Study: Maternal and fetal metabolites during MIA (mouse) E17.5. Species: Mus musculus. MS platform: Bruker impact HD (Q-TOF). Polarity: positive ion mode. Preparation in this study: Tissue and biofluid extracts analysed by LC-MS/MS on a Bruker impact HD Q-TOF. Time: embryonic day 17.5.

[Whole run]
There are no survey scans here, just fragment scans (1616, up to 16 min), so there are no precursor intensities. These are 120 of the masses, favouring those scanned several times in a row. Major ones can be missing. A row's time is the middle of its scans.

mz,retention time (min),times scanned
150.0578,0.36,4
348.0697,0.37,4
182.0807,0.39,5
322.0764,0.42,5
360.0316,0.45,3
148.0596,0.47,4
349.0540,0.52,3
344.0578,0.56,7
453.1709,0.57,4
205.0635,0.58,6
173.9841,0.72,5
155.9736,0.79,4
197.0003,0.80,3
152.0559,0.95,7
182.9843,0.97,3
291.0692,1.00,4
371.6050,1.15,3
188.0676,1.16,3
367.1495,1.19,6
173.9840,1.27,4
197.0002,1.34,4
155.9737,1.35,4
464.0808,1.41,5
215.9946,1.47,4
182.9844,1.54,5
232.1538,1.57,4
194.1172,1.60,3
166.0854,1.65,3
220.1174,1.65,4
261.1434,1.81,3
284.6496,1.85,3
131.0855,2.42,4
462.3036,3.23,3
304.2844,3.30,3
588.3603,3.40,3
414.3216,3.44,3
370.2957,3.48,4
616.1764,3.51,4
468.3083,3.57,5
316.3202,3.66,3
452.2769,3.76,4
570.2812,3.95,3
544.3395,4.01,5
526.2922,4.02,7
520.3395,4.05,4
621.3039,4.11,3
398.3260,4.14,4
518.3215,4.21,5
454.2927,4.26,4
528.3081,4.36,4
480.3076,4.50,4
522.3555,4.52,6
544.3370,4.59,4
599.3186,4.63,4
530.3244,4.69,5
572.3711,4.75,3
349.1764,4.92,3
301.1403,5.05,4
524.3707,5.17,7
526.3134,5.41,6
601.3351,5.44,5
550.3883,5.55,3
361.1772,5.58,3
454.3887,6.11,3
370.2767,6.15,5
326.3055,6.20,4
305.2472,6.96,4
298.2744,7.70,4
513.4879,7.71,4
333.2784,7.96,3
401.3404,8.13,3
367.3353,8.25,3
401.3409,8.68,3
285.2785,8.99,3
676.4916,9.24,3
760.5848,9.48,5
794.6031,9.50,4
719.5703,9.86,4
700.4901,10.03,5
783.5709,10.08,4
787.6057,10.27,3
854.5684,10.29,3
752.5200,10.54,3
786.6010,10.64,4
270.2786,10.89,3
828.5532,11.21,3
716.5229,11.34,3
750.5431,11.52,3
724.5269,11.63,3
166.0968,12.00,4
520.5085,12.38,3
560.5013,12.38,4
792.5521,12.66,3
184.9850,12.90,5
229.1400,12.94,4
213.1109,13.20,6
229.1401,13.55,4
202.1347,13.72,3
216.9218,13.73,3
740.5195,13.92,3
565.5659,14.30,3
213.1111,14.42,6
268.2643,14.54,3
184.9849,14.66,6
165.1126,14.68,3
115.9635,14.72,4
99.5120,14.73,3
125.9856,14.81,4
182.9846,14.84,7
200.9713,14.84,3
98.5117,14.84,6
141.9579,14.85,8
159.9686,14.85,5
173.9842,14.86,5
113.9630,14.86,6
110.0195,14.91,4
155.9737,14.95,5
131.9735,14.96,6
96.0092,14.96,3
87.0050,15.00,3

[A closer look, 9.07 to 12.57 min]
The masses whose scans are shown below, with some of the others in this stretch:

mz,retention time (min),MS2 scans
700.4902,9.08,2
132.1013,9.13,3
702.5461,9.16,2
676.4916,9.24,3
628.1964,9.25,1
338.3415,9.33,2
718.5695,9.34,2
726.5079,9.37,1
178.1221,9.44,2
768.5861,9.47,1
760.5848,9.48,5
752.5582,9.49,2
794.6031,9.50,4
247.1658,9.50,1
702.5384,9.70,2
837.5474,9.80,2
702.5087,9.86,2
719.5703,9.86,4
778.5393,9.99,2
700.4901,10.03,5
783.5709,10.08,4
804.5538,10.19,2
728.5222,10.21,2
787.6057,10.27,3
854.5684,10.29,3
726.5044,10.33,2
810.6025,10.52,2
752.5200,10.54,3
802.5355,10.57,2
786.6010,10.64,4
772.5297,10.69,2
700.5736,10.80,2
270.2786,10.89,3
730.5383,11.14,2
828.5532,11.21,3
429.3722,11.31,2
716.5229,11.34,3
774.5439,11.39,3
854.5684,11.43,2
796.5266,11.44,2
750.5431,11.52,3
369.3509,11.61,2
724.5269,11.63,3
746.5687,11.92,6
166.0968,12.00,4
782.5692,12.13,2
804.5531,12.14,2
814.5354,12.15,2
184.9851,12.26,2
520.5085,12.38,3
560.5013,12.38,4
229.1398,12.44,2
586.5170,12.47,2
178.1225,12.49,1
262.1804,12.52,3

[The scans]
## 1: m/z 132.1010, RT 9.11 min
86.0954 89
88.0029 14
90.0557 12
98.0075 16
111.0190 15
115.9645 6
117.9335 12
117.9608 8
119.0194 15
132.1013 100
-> Ion C6H14NO2+, likely [M+H]+ of C6H13NO2; structure open. Class: Carboxylic acids and derivatives. A better scan would help confirm this.
Fragment ions: 86.0954 = C5H12N+ (CH2O2 lost); 132.1013 = C6H14NO2+ precursor
Chance of each structure for C6H13NO2 [M+H]+: 0.43 Leucine, CC(C)CC(N)C(=O)O; 0.06 Isoleucine, CCC(C)C(N)C(=O)O; 0.51 other

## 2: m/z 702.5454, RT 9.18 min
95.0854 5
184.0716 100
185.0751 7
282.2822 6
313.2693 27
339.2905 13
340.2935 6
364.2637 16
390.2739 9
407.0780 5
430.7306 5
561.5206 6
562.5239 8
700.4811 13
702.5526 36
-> Tentative composition C39H77NO7P+. A better scan would help confirm this.
Fragment ions: 95.0854 = C7H11+; 339.2905 = C24H37N+•; 364.2637 = C25H34NO+; 390.2739 = C20H41NO4P+; 561.5206 = C37H69O3+

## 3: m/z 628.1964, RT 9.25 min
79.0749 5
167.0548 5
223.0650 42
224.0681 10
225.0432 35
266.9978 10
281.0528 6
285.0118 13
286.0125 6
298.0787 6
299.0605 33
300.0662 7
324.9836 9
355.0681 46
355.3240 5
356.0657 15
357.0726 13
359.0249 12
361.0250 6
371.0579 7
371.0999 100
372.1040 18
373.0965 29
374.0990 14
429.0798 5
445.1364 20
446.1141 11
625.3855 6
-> Reads as siloxane background ion.

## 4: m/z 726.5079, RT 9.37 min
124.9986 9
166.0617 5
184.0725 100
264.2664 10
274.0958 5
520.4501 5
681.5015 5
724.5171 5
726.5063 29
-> Tentative composition C40H73NO8P+.
Fragment ions: 124.9986 = C2H6O4P+; 166.0617 = C5H13NO3P+; 184.0725 = C5H15NO4P+; 726.5063 = C40H73NO8P+ precursor

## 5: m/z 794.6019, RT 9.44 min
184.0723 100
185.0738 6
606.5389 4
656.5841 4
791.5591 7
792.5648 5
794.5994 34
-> Tentative composition C46H85NO7P+.
Fragment ions: 184.0723 = C5H15NO4P+; 794.5994 = C46H85NO7P+ precursor

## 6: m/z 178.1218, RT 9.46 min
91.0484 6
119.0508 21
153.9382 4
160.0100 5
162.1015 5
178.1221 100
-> Tentative composition C11H16NO+. A better scan would help confirm this.

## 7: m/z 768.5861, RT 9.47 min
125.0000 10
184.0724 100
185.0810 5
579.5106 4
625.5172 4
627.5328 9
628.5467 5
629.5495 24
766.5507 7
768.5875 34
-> Tentatively the lipid PC O-36:4 (C44H82NO7P, [M+H]+).
Fragment ions: 125.0000 = C2H6O4P+; 184.0724 = C5H15NO4P+; 185.0810 = C9H13O4+; 579.5106 = C33H72O5P+; 627.5328 = C41H71O4+; 629.5495 = C41H73O4+; 768.5875 = C44H83NO7P+ precursor

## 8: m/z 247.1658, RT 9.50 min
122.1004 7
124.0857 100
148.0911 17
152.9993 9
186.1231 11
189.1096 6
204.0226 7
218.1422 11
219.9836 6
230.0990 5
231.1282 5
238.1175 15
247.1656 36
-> Tentative composition C12H19N6+. A better scan would help confirm this.
Fragment ions: 124.0857 = C6H10N3+; 247.1656 = C12H19N6+ precursor

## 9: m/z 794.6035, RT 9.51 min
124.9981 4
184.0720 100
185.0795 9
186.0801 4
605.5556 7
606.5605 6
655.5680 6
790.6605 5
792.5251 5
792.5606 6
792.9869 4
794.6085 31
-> ether phosphatidylcholine; PC O-38:5; C46H84NO7P; [M+H]+.
Fragment ions: 184.0720 = C5H15NO4P+; 185.0795 = C9H13O4+; 606.5605 = C42H72NO+; 794.6085 = C46H85NO7P+ precursor

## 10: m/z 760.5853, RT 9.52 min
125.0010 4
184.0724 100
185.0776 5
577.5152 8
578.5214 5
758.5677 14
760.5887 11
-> PC 34:1, C42H82NO8P, [M+H]+; phosphatidylcholine by its class-specific fragments.
Fragment ions: 184.0724 = C5H15NO4P+; 577.5152 = C37H69O4+; 760.5887 = C42H83NO8P+ precursor

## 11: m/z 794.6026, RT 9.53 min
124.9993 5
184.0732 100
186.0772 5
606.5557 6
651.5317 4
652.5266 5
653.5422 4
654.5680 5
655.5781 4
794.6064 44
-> ether phosphatidylcholine; PC O-38:5; C46H84NO7P; [M+H]+. Sum composition; the individual chains are not resolved.
Fragment ions: 124.9993 = C2H6O4P+; 184.0732 = C5H15NO4P+; 606.5557 = C35H77NO4P+; 652.5266 = C35H75NO7P+; 655.5781 = C40H80O4P+; 794.6064 = C46H85NO7P+ precursor

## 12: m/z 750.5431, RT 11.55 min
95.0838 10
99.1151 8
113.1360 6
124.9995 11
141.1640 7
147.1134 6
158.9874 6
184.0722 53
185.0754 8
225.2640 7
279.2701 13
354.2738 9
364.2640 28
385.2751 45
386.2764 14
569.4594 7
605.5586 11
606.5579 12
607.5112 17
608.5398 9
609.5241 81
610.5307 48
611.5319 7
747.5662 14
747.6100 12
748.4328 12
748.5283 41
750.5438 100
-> Ion formula C43H77NO7P+; adduct and structure open. Class: Glycerophospholipids.
Fragment ions: 124.9995 = C2H6O4P+; 141.1640 = C10H21+; 184.0722 = C5H15NO4P+; 385.2751 = C28H35N+•; 606.5579 = C42H72NO+; 608.5398 = C41H70NO2+; 609.5241 = C41H69O3+; 610.5307 = C37H73NO3P+; 750.5438 = C43H77NO7P+ precursor

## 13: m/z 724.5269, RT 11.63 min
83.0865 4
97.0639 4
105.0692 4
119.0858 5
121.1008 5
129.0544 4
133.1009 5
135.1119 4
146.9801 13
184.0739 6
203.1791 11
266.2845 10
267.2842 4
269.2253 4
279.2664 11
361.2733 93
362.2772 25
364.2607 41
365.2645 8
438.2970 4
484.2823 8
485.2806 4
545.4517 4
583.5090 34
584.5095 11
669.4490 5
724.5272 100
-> Ion formula C41H75NO7P+; adduct and structure open.
Fragment ions: 97.0639 = C6H9O+; 105.0692 = C8H9+; 119.0858 = C9H11+; 121.1008 = C9H13+; 129.0544 = C6H9O3+; 133.1009 = C10H13+; 203.1791 = C15H23+; 266.2845 = C18H36N+; 269.2253 = C20H29+; 279.2664 = C19H35O+; 361.2733 = C23H37O3+; 438.2970 = C21H45NO6P+; 484.2823 = C25H43NO6P+; 583.5090 = C39H67O3+; 724.5272 = C41H75NO7P+ precursor

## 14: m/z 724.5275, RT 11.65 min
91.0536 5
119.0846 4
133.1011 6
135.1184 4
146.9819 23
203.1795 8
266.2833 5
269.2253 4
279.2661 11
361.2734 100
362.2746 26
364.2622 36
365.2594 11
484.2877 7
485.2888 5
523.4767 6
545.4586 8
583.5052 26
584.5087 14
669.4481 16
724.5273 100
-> Ion C41H75NO7P+, likely [M+H]+ of C41H74NO7P; structure open.
Fragment ions: 91.0536 = C7H7+; 119.0846 = C9H11+; 133.1011 = C10H13+; 203.1795 = C15H23+; 266.2833 = C18H36N+; 269.2253 = C20H29+; 279.2661 = C19H35O+; 361.2734 = C23H37O3+; 364.2622 = C25H34NO+; 583.5052 = C39H67O3+; 724.5273 = C41H75NO7P+ precursor

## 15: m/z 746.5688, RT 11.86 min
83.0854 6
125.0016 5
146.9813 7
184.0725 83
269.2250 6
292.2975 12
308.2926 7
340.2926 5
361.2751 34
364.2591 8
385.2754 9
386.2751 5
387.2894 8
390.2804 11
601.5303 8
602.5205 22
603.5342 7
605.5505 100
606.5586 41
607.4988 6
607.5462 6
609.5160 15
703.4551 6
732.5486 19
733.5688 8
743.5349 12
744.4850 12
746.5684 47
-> Ion formula C41H81NO8P+; adduct and structure open.
Fragment ions: 83.0854 = C6H11+; 184.0725 = C5H15NO4P+; 269.2250 = C20H29+; 308.2926 = C20H38NO+; 361.2751 = C26H35N+•; 364.2591 = C18H39NO4P+; 387.2894 = C25H39O3+; 601.5303 = C36H74O4P+; 603.5342 = C39H71O4+; 605.5505 = C39H73O4+; 606.5586 = C35H77NO4P+; 732.5486 = C40H79NO8P+ (CH2 lost); 746.5684 = C41H81NO8P+ precursor

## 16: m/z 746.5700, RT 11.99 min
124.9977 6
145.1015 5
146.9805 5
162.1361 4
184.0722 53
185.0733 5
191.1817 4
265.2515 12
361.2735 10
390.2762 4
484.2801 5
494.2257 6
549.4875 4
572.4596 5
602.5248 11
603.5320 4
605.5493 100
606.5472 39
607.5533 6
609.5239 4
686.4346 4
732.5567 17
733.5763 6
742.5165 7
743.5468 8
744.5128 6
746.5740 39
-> Ion formula C41H81NO8P+; adduct and structure open. Class: Glycerophospholipids.
Fragment ions: 145.1015 = C11H13+; 184.0722 = C5H15NO4P+; 265.2515 = C18H33O+; 361.2735 = C23H37O3+; 549.4875 = C35H65O4+; 602.5248 = C35H73NO4P+; 603.5320 = C39H71O4+; 605.5493 = C39H73O4+; 746.5740 = C41H81NO8P+ precursor

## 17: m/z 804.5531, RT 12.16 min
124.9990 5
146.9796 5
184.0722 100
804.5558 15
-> Lipid PC 38:7 (C46H78NO8P, [M+H]+); chains and positions are not fixed.
Fragment ions: 124.9990 = C2H6O4P+; 184.0722 = C5H15NO4P+; 804.5558 = C46H79NO8P+ precursor

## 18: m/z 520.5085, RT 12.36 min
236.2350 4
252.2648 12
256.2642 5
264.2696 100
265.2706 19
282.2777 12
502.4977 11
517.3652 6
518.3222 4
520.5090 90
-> Formula only (level 4): ion C34H66NO2+; adduct uncertain.
Fragment ions: 282.2777 = C18H36NO+; 502.4977 = C34H64NO+ (H2O lost); 520.5090 = C34H66NO2+ precursor

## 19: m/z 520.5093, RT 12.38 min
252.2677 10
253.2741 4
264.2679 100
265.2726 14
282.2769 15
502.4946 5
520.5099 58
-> Ion formula C34H66NO2+; adduct and structure open. Class: Sphingolipids.
Fragment ions: 252.2677 = C17H34N+; 264.2679 = C18H34N+; 282.2769 = C18H36NO+; 502.4946 = C34H64NO+ (H2O lost); 520.5099 = C34H66NO2+ precursor

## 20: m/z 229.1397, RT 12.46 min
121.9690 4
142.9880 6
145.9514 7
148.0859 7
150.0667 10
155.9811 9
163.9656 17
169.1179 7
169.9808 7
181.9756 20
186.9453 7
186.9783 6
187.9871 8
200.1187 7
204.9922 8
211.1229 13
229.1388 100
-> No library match. Formula: undetermined. Losses from the precursor: C2H4O2 to 169.1179. Small ions: 148.0859 C8H10N3+.

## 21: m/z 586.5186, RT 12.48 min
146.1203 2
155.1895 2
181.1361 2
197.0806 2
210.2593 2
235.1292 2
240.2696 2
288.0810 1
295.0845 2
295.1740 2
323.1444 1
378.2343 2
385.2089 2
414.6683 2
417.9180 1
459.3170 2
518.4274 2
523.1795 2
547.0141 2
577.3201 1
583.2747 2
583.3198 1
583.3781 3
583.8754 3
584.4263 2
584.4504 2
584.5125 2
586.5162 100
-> Ion formula C36H69NNaO3+; adduct and structure open. This ion alone may not settle the call.

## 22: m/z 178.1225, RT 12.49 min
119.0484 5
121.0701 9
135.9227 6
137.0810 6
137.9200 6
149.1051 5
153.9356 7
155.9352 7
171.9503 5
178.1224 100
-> Tentative composition C11H16NO+.

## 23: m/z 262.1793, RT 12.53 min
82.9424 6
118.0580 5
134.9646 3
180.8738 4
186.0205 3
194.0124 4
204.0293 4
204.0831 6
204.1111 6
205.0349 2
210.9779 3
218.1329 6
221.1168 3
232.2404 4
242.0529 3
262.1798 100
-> Tentative composition C16H24NO2+. A better scan would help confirm this.

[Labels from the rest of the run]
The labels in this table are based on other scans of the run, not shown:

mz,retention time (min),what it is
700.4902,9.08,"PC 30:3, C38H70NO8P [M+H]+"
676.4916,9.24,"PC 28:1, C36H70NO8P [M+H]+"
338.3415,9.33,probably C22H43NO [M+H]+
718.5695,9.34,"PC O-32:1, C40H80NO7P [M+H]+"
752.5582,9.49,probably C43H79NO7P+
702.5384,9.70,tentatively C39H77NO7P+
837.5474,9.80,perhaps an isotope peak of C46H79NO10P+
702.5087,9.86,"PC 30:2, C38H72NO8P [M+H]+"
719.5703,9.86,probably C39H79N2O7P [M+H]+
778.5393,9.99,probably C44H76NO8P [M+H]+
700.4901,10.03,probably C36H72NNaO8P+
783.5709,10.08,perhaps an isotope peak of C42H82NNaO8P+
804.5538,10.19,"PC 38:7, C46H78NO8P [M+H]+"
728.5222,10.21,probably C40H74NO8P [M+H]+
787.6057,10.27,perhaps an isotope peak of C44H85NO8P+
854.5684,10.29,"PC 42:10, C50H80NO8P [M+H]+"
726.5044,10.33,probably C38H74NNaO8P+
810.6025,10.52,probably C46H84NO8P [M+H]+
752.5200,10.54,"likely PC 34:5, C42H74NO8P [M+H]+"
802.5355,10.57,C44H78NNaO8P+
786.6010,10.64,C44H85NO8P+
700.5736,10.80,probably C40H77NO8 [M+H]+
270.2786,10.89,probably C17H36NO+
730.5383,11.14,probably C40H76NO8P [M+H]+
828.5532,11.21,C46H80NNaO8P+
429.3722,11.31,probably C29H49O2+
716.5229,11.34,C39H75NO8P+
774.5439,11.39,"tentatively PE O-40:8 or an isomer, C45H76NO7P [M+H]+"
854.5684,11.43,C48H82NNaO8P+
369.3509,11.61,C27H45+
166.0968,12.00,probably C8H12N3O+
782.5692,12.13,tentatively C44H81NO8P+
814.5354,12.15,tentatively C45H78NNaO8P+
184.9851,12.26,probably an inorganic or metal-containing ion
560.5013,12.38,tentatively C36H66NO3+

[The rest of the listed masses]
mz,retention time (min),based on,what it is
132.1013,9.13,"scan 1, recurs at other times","probably C6H13NO2 [M+H]+ (perhaps background, or a peak's tail)"
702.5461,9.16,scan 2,tentatively C39H77NO7P+
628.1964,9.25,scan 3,probably a siloxane background ion
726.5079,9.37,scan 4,tentatively C40H73NO8P+
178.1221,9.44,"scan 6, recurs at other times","tentatively C11H16NO+ (perhaps background, or a peak's tail)"
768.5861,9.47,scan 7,"tentatively PC O-36:4, C44H82NO7P [M+H]+"
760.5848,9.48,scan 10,"PC 34:1, C42H82NO8P [M+H]+"
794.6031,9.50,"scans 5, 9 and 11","PC O-38:5, C46H84NO7P [M+H]+"
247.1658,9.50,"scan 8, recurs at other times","tentatively C12H19N6+ (perhaps background, or a peak's tail)"
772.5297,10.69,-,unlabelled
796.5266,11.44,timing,probably [M+Na]+ of the molecule that gives 774.5439 (tentatively PE O-40:8 or an isomer)
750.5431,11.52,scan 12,C43H77NO7P+
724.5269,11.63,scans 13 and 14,probably C41H74NO7P [M+H]+
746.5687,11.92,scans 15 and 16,C41H81NO8P+
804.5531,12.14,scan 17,"PC 38:7, C46H78NO8P [M+H]+"
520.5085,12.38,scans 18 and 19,C34H66NO2+
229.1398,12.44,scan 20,unlabelled
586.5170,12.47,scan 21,probably C36H69NNaO3+
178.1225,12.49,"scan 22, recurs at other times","tentatively C11H16NO+ (perhaps background, or a peak's tail)"
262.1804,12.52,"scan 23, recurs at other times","tentatively C16H24NO2+ (perhaps background, or a peak's tail)"

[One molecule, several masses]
- At 11.39 min, 2 masses probably come from one molecule, tentatively PE O-40:8 or an isomer (C45H76NO7P): 774.5439 [M+H]+ and 796.5266 [M+Na]+.